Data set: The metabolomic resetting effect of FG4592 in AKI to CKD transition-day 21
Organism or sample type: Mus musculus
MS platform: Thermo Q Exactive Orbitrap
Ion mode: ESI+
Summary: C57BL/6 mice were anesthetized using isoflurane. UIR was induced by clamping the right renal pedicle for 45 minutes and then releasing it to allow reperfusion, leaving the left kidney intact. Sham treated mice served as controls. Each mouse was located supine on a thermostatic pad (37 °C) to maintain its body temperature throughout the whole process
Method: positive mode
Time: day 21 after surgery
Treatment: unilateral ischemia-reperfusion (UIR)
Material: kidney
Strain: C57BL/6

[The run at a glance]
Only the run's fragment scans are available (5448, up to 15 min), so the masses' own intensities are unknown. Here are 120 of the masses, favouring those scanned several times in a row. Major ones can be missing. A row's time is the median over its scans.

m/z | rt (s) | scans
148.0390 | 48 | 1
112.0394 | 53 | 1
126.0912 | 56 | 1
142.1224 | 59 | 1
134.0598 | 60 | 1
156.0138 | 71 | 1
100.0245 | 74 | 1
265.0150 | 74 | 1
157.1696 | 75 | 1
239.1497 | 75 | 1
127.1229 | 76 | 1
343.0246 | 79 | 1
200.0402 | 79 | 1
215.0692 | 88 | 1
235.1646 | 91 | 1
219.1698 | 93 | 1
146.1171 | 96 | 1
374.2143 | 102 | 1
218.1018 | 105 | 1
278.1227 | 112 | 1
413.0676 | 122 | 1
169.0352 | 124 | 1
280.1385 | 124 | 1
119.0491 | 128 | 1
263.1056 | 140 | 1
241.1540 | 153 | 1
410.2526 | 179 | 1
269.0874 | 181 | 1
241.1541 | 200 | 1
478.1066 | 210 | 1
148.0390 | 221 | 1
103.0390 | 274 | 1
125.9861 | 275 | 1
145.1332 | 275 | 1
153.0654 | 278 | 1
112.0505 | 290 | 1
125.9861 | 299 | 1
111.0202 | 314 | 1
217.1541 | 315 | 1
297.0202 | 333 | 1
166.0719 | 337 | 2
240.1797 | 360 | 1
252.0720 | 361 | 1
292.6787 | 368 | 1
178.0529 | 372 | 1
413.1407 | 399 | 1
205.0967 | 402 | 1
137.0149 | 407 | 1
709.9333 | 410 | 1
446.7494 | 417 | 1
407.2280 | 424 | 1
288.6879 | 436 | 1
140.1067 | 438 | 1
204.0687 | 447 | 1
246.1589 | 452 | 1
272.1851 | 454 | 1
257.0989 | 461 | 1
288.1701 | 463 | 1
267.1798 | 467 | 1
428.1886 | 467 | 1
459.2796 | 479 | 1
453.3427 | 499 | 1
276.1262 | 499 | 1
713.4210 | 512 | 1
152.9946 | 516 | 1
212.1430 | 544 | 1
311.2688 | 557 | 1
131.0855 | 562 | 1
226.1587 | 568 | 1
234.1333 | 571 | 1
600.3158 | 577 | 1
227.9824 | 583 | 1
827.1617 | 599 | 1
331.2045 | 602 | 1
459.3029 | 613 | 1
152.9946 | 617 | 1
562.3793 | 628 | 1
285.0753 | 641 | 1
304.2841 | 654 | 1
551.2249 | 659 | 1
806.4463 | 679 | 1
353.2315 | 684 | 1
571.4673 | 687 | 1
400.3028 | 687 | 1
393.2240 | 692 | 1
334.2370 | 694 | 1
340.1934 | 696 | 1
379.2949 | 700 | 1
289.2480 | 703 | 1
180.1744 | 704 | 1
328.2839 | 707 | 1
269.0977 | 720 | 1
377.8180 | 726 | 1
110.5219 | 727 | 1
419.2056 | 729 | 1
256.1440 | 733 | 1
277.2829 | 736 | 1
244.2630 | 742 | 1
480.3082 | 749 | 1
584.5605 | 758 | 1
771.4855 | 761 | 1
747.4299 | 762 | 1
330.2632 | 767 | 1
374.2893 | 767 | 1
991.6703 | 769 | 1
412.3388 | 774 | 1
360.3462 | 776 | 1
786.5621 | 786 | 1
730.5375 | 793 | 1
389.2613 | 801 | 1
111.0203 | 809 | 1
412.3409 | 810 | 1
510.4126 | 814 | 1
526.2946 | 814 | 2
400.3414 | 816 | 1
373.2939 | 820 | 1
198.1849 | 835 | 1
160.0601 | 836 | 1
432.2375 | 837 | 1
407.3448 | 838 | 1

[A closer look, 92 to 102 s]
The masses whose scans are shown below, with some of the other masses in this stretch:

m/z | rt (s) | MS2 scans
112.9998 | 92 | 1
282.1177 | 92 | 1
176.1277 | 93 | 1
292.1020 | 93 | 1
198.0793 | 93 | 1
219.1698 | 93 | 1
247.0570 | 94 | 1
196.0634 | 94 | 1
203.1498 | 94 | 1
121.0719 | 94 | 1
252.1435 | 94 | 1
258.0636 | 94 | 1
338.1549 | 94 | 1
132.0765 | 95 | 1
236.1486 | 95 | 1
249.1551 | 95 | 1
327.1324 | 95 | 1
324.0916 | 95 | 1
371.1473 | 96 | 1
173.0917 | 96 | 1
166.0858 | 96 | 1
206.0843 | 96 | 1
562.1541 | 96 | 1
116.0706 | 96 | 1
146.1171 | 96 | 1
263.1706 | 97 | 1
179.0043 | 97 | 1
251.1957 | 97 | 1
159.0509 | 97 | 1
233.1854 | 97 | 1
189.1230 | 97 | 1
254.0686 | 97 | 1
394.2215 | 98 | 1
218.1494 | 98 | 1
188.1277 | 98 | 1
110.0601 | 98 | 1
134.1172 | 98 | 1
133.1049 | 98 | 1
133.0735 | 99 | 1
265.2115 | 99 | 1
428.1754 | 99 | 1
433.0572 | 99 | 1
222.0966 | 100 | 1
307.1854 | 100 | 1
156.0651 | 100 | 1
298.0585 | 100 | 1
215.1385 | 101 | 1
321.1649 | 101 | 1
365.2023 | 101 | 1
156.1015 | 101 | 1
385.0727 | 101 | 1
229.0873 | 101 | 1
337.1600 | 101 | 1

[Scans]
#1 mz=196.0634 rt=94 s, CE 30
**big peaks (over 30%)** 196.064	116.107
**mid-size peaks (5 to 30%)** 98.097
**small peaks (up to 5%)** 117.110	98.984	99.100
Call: Composition C6H14NO4S+; not identified further.
Assigned peaks: 98.097 = C6H12N+ (H2O4S lost); 116.107 = C6H14NO+ (SO3 lost); 196.064 = precursor

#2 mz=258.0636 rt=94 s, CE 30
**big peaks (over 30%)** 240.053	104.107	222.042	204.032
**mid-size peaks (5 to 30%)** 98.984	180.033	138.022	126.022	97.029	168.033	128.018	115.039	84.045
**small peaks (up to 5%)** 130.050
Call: Likely formula C7H15NO7S ([M+H]+, ion C7H16NO7S+).
Possible structures for C7H15NO7S [M+H]+ (probability): O=CC(O)C(O)C(O)CNCCS(=O)(=O)O (in silico): 0.20; not listed: 0.80
Assigned peaks: 84.045 = C4H6NO+; 97.029 = C5H5O2+; 104.107 = C5H14NO+; 115.039 = C5H7O3+; 126.022 = C2H8NO3S+; 130.050 = C5H8NO3+; 138.022 = C3H8NO3S+; 168.033 = C4H10NO4S+ (C3H6O3 lost); 180.033 = C5H10NO4S+ (C2H6O3 lost); 204.032 = C7H10NO4S+ (3 H2O lost); 222.042 = C7H12NO5S+ (2 H2O lost); 240.053 = C7H14NO6S+ (H2O lost)

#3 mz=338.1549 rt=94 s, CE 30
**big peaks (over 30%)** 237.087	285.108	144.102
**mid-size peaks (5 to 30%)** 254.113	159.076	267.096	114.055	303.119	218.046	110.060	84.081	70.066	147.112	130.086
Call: Likely formula C12H23N3O8 ([M+H]+, ion C12H24N3O8+).
Possible structures for C12H23N3O8 [M+H]+ (probability): NC(=O)NCCCC(NCC(=O)C(O)C(O)C(O)CO)C(=O)O (in silico): 0.12; NC(=O)NCCCC(NCC1(O)OC(CO)C(O)C1O)C(=O)O (in silico): 0.03; not listed: 0.85
Assigned peaks: 70.066 = C4H8N+; 84.081 = C5H10N+; 110.060 = C6H8NO+; 114.055 = C5H8NO2+; 130.086 = C6H12NO2+; 144.102 = C7H14NO2+; 147.112 = C6H15N2O2+; 159.076 = C6H11N2O3+; 237.087 = C11H13N2O4+; 254.113 = C11H16N3O4+; 285.108 = C12H17N2O6+ (2 H2O + NH3 lost); 303.119 = C12H19N2O7+ (H2O + NH3 lost)

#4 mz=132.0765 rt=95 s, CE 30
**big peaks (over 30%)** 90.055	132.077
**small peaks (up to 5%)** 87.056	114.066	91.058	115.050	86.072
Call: Composition C4H10N3O2+; not identified further.
Assigned peaks: 90.055 = C3H8NO2+ (CH2N2 lost); 132.077 = precursor

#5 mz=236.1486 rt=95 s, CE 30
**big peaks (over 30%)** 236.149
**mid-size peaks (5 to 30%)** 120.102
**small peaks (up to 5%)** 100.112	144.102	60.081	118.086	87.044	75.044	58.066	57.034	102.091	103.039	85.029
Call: Composition C10H22NO5+; not identified further.
Assigned peaks: 57.034 = C3H5O+; 58.066 = C3H8N+; 60.081 = C3H10N+; 75.044 = C3H7O2+; 85.029 = C4H5O2+; 87.044 = C4H7O2+; 100.112 = C6H14N+; 102.091 = C5H12NO+; 103.039 = C4H7O3+; 118.086 = C5H12NO2+; 120.102 = C5H14NO2+; 144.102 = C7H14NO2+ (C3H8O3 lost); 236.149 = precursor

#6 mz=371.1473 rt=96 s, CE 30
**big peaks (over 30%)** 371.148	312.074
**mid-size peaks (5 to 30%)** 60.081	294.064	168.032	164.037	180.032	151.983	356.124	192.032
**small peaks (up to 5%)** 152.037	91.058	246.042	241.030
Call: Mass differences fit C3H9N to 312.074. Formula candidates: C13H27N2O8S+, score 0.67. The first would be C13H26N2O8S as [M+H]+. Under C13H27N2O8S+: assigned ions: 312.074 C10H18NO8S+, 294.064 C10H16NO7S+, 192.032 C6H10NO4S+, 168.032 C4H10NO4S+, 164.037 C5H10NO3S+, 151.983 C2H2NO7+, 91.058 C4H11S+, 60.081 C3H10N+. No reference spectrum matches.

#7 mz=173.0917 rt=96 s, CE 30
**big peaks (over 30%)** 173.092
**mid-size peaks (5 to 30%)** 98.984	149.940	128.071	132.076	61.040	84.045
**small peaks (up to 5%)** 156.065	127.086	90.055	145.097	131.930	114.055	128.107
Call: Ion formula probably C7H13N2O3+.
Assigned peaks: 84.045 = C4H6NO+ (C3H7NO2 lost); 90.055 = C3H8NO2+ (C4H5NO lost); 114.055 = C5H8NO2+ (C2H5NO lost); 127.086 = C6H11N2O+ (CH2O2 lost); 128.071 = C6H10NO2+ (CH3NO lost); 145.097 = C6H13N2O2+ (CO lost); 156.065 = C7H10NO3+ (NH3 lost); 173.092 = precursor

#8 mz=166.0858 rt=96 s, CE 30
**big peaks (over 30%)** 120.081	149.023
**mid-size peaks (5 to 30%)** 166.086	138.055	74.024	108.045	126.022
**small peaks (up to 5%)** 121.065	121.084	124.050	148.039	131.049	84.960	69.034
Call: Likely Phenylalanine, NC(Cc1ccccc1)C(=O)O (C9H11NO2, [M+H]+).
Possible structures for C9H11NO2 [M+H]+ (probability): Phenylalanine, NC(Cc1ccccc1)C(=O)O: 0.83; not listed: 0.17
Assigned peaks: 74.024 = C2H4NO2+ (C7H8 lost); 108.045 = C6H6NO+ (C3H6O lost); 120.081 = C8H10N+ phenylalanine immonium; 121.065 = C8H9O+ (CH3NO lost); 138.055 = C7H8NO2+ (C2H4 lost); 166.086 = precursor

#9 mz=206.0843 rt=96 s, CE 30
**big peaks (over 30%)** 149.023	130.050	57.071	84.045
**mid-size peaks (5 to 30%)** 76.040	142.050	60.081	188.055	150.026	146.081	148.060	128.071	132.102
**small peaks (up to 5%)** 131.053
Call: Ion formula probably C8H16NO3S+. This spectrum alone may not be enough to confirm it.
Possible structures for C8H16NO3S [M]+ (probability): [(3S)-3-acetamido-3-carboxypropyl]-dimethylsulfanium, CC(=O)NC(CC[S+](C)C)C(=O)O: 0.56; not listed: 0.44
Assigned peaks: 57.071 = C4H9+; 60.081 = C3H10N+; 76.040 = C2H6NO2+; 84.045 = C4H6NO+; 128.071 = C6H10NO2+ (C2H6OS lost); 130.050 = C5H8NO3+ (C3H8S lost); 132.102 = C6H14NO2+ (C2H2OS lost); 142.050 = C6H8NO3+; 146.081 = C6H12NO3+ (C2H4S lost)

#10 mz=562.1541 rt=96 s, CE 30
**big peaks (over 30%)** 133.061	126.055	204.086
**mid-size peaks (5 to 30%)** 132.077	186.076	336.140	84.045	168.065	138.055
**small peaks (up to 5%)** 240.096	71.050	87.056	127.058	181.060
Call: Low-mass fragments fit 126.055 C6H8NO2+, 84.045 C4H6NO+. No confident formula. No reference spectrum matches.

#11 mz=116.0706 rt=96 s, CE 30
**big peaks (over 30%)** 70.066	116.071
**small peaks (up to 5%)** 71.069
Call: Composition C5H10NO2+; not identified further. Possibly formed in the source.
Assigned peaks: 70.066 = C4H8N+ (CH2O2 lost); 116.071 = precursor

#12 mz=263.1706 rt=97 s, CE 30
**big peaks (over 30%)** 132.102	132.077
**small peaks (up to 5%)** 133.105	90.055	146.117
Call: Formula candidates: C10H23N4O4+, score 0.76. The first would be C10H22N4O4 as [M+H]+. Under C10H23N4O4+: assigned product ions: 132.102 C6H14NO2+, 132.077 C4H10N3O2+. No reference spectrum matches.

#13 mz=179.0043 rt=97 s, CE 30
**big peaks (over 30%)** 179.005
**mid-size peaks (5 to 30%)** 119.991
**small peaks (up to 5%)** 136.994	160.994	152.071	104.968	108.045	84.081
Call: Mass differences fit H2O to 160.994, C2H2O to 136.994. No confident formula. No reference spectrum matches.

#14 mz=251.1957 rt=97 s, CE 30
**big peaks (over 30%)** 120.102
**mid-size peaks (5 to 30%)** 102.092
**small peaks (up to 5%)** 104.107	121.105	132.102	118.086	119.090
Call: Ion formula probably C11H27N2O4+. This ion alone may not settle the call.
Assigned peaks: 102.092 = C5H12NO+; 120.102 = C5H14NO2+

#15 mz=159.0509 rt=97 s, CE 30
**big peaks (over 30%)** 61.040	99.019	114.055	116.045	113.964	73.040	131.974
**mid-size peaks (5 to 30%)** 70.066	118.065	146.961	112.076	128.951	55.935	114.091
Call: Likely formula C4H6N4O3 ([M+H]+, ion C4H7N4O3+).

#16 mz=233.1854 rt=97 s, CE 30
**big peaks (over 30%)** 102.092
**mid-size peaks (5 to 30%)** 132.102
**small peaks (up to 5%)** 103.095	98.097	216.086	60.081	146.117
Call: Ion formula probably C11H25N2O3+.
Assigned peaks: 102.092 = C5H12NO+; 132.102 = C6H14NO2+

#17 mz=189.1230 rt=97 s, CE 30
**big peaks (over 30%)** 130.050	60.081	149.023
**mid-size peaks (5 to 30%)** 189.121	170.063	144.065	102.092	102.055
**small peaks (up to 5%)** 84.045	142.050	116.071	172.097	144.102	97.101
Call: Composition C8H17N2O3+; not identified further.
Possible structures for C8H16N2O3 [M+H]+ (probability): DIBOA tetrahexose, C[N+](C)(C)C(CCC(N)=O)C(=O)[O-]: 0.23; (3-carboxy-2-formamidopropyl)-trimethylazanium, C[N+](C)(C)CC(CC(=O)[O-])NC=O: 0.04; not listed: 0.73
Assigned peaks: 60.081 = C3H10N+; 84.045 = C4H6NO+; 102.055 = C4H8NO2+ (C4H9NO lost); 102.092 = C5H12NO+ (C3H5NO2 lost); 116.071 = C5H10NO2+ (C3H7NO lost); 130.050 = C5H8NO3+ (C3H9N lost); 144.065 = C6H10NO3+ (C2H7N lost); 172.097 = C8H14NO3+ (NH3 lost)

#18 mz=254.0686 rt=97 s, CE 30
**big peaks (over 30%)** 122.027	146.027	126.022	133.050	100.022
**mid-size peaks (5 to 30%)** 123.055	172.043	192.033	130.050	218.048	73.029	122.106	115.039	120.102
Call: Likely formula C8H15NO6S ([M+H]+, ion C8H16NO6S+).
Possible structures for C8H15NO6S [M+H]+ (probability): Ribose-cysteine, O=C(O)C1CSC(C(O)C(O)C(O)CO)N1: 0.21; O=C(O)C(CS)NC1OCC(O)C(O)C1O: 0.14; O=C(O)C(CS)NC1OC(CO)C(O)C1O: 0.13; not listed: 0.52
Assigned peaks: 73.029 = C3H5O2+; 100.022 = C4H6NS+; 115.039 = C5H7O3+; 120.102 = C5H14NO2+; 122.027 = C3H8NO2S+; 126.022 = C2H8NO3S+; 130.050 = C5H8NO3+; 133.050 = C5H9O4+; 146.027 = C5H8NO2S+; 172.043 = C7H10NO2S+; 192.033 = C6H10NO4S+ (C2H6O2 lost); 218.048 = C8H12NO4S+ (2 H2O lost)

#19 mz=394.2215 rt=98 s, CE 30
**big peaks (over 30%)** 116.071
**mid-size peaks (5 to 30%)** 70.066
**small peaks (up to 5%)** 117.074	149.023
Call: Ion formula probably C21H32NO6+.
Possible structures for C21H31NO6 [M+H]+ (probability): COC1COC(=O)CC=CC(C)COC(=O)C2CCCN2C(=O)CC=CC1C: 0.06; Cc1c(CCCCC(=O)O)oc(CCCCC(=O)N2CCCC2C(=O)O)c1C (in silico): 0.05; not listed: 0.89
Assigned peaks: 70.066 = C4H8N+; 116.071 = C5H10NO2+

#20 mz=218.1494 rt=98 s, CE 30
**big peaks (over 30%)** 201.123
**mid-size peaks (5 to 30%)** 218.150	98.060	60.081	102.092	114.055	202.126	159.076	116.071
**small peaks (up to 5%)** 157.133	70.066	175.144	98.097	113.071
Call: Level 2: 1-carboxy-1-(trimethyl-l4-azaneyl)-4-ureidobutan-1-ylium | C9H20N3O3 | [M]+ | C[N+](C)(C)C(CCCNC(N)=O)C(=O)O.
Assigned peaks: 60.081 = C3H10N+ protonated trimethylamine; 70.066 = C4H8N+; 114.055 = C5H8NO2+; 116.071 = C5H10NO2+; 157.133 = C8H17N2O+ (CH3NO2 lost); 159.076 = C6H11N2O3+ (piece *C(CCCNC(N)=O)C(=O)O); 201.123 = C9H17N2O3+ (NH3 lost); 218.150 = precursor

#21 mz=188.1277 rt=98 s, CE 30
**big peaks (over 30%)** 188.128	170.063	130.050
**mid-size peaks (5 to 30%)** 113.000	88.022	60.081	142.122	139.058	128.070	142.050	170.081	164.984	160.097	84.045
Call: Ion formula probably C9H18NO3+.
Assigned peaks: 60.081 = C3H10N+; 84.045 = C4H6NO+; 128.070 = C6H10NO2+ (C3H8O lost); 130.050 = C5H8NO3+ (C4H10 lost); 142.122 = C8H16NO+ (CH2O2 lost); 160.097 = C7H14NO3+ (C2H4 lost); 188.128 = precursor

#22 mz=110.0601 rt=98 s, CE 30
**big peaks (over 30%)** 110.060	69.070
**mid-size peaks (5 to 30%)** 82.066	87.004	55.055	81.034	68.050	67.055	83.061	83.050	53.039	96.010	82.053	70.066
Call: Ion formula probably C6H8NO+. This ion alone may not settle the call.
Assigned peaks: 53.039 = C4H5+ (C2H3NO lost); 55.055 = C4H7+ (C2HNO lost); 67.055 = C5H7+ (HNCO lost); 68.050 = C4H6N+ (C2H2O lost); 81.034 = C5H5O+ (CH3N lost); 82.066 = C5H8N+ (CO lost); 83.050 = C5H7O+ (HCN lost); 110.060 = precursor

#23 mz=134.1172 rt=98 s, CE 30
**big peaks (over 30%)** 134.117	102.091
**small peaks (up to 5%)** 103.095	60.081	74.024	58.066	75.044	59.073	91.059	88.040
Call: Likely formula C6H16NO2 ([M]+, ion C6H16NO2+).
Possible structures for C6H16NO2 [M]+ (probability): COC(O)C[N+](C)(C)C (in silico): 0.20; not listed: 0.80
Assigned peaks: 102.091 = C5H12NO+ (CH4O lost); 134.117 = precursor

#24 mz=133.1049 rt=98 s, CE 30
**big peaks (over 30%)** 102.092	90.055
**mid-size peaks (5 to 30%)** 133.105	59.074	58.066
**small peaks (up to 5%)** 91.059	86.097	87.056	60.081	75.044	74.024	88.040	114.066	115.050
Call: Likely formula C6H13NO2 ([M+H]+, ion C6H14NO2+). The selected precursor is its M+1 isotope peak. The spectrum may be mixed.

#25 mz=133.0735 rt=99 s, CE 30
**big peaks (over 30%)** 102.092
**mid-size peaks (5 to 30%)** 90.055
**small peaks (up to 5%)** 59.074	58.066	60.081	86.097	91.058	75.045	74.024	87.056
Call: Low-mass fragments fit 90.055 C3H8NO2+. No confident formula. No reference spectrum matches. The spectrum may be mixed.

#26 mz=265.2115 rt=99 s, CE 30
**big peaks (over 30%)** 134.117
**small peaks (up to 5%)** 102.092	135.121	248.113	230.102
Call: Formula candidates: C12H29N2O4+, score 0.76. Under C12H29N2O4+: assigned ions: 134.117 C6H16NO2+, 102.092 C5H12NO+. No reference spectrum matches.

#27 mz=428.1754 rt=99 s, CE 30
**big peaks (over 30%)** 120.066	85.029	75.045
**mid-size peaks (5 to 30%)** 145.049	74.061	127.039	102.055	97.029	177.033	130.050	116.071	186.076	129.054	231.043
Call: Composition C16H30NO12+; not identified further.
Assigned peaks: 74.061 = C3H8NO+; 75.045 = C3H7O2+; 85.029 = C4H5O2+; 97.029 = C5H5O2+; 102.055 = C4H8NO2+; 116.071 = C5H10NO2+; 120.066 = C4H10NO3+; 127.039 = C6H7O3+; 129.054 = C6H9O3+; 130.050 = C5H8NO3+; 145.049 = C6H9O4+; 186.076 = C8H12NO4+

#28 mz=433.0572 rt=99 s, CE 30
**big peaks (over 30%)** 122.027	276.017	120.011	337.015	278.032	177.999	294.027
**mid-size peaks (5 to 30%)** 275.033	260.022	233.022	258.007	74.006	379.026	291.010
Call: Mass differences fit 3 H2O to 379.026. Formula candidates: C14H18N4O8PS+, score 0.15. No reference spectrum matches.

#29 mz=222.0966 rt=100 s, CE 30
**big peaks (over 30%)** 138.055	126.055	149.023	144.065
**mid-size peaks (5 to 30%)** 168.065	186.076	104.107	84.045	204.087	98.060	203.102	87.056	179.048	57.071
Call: Likely formula C8H15NO6 ([M+H]+, ion C8H16NO6+).
Assigned peaks: 57.071 = C4H9+; 84.045 = C4H6NO+; 98.060 = C5H8NO+; 104.107 = C5H14NO+; 126.055 = C6H8NO2+; 138.055 = C7H8NO2+; 144.065 = C6H10NO3+ (C2H6O3 lost); 168.065 = C8H10NO3+ (3 H2O lost); 186.076 = C8H12NO4+ (2 H2O lost); 204.087 = C8H14NO5+ (H2O lost)

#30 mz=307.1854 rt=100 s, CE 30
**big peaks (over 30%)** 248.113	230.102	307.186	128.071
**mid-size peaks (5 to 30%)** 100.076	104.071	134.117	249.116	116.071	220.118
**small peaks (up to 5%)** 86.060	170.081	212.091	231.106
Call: Mass differences fit C3H9N to 248.113. Formula candidates: C13H27N2O6+, score 0.68. The first would be C13H26N2O6 as [M+H]+. Under C13H27N2O6+: peaks explained: 248.113 C10H18NO6+, 230.102 C10H16NO5+, 220.118 C9H18NO5+, 134.117 C6H16NO2+, 128.071 C6H10NO2+, 116.071 C5H10NO2+, 104.071 C4H10NO2+, 100.076 C5H10NO+, 86.060 C4H8NO+. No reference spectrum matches.

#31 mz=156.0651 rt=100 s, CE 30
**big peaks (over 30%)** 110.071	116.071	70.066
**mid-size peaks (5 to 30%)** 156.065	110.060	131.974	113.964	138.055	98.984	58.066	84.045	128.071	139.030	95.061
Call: Composition C7H10NO3+; not identified further. The spectrum may be mixed.
Possible structures for C7H9NO3 [M+H]+ (probability): allomethadione, C=CCN1C(=O)OC(C)C1=O: 0.21; CN(C=O)C=C1CCOC1=O (in silico): 0.03; not listed: 0.76
Assigned peaks: 58.066 = C3H8N+ (C4H2O3 lost); 70.066 = C4H8N+ (C3H2O3 lost); 84.045 = C4H6NO+ (C3H4O2 lost); 110.060 = C6H8NO+ (CH2O2 lost); 128.071 = C6H10NO2+ (CO lost); 138.055 = C7H8NO2+ (H2O lost); 156.065 = precursor

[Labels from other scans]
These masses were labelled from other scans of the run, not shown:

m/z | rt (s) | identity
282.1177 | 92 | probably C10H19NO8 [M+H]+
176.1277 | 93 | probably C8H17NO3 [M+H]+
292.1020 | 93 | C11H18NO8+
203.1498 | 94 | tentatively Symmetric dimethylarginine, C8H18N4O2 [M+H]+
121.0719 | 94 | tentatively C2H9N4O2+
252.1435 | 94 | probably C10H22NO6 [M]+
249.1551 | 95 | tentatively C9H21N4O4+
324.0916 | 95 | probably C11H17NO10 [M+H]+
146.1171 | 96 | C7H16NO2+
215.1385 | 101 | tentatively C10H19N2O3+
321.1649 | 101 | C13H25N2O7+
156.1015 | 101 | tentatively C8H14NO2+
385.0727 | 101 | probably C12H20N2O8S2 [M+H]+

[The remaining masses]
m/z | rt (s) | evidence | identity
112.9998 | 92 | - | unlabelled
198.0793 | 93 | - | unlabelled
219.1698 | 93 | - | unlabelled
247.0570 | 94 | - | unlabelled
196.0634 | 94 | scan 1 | C6H14NO4S+
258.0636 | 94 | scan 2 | probably C7H15NO7S [M+H]+
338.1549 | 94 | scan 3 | probably C12H23N3O8 [M+H]+
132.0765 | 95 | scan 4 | C4H10N3O2+
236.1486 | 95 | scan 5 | C10H22NO5+
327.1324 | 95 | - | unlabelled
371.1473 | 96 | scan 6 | unlabelled
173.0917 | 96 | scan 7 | tentatively C7H13N2O3+
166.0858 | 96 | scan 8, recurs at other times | likely Phenylalanine, C9H11NO2 [M+H]+ (perhaps background, or a peak's tail)
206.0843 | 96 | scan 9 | tentatively C8H16NO3S+
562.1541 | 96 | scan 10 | unlabelled
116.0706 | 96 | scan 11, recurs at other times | C5H10NO2+ (perhaps background, or a peak's tail)
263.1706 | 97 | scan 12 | unlabelled
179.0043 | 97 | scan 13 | unlabelled
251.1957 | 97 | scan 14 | tentatively C11H27N2O4+
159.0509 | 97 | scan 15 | probably C4H6N4O3 [M+H]+
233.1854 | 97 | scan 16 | tentatively C11H25N2O3+
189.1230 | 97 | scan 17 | C8H17N2O3+
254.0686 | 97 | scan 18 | probably C8H15NO6S [M+H]+
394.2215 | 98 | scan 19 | tentatively C21H32NO6+
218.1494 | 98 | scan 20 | putatively 1-carboxy-1-(trimethyl-l4-azaneyl)-4-ureidobutan-1-ylium, C9H20N3O3 [M]+
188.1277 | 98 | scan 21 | tentatively C9H18NO3+
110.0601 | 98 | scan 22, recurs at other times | tentatively C6H8NO+ (perhaps background, or a peak's tail)
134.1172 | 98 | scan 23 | probably C6H16NO2 [M]+
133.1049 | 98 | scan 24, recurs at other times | perhaps an isotope peak of C6H14NO2+ (perhaps background, or a peak's tail)
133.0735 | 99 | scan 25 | unlabelled
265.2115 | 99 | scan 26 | unlabelled
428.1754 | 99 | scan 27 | C16H30NO12+
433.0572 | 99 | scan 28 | unlabelled
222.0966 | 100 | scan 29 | probably C8H15NO6 [M+H]+
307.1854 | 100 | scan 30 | unlabelled
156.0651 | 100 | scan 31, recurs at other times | C7H10NO3+ (the spectrum may be mixed) (perhaps background, or a peak's tail)
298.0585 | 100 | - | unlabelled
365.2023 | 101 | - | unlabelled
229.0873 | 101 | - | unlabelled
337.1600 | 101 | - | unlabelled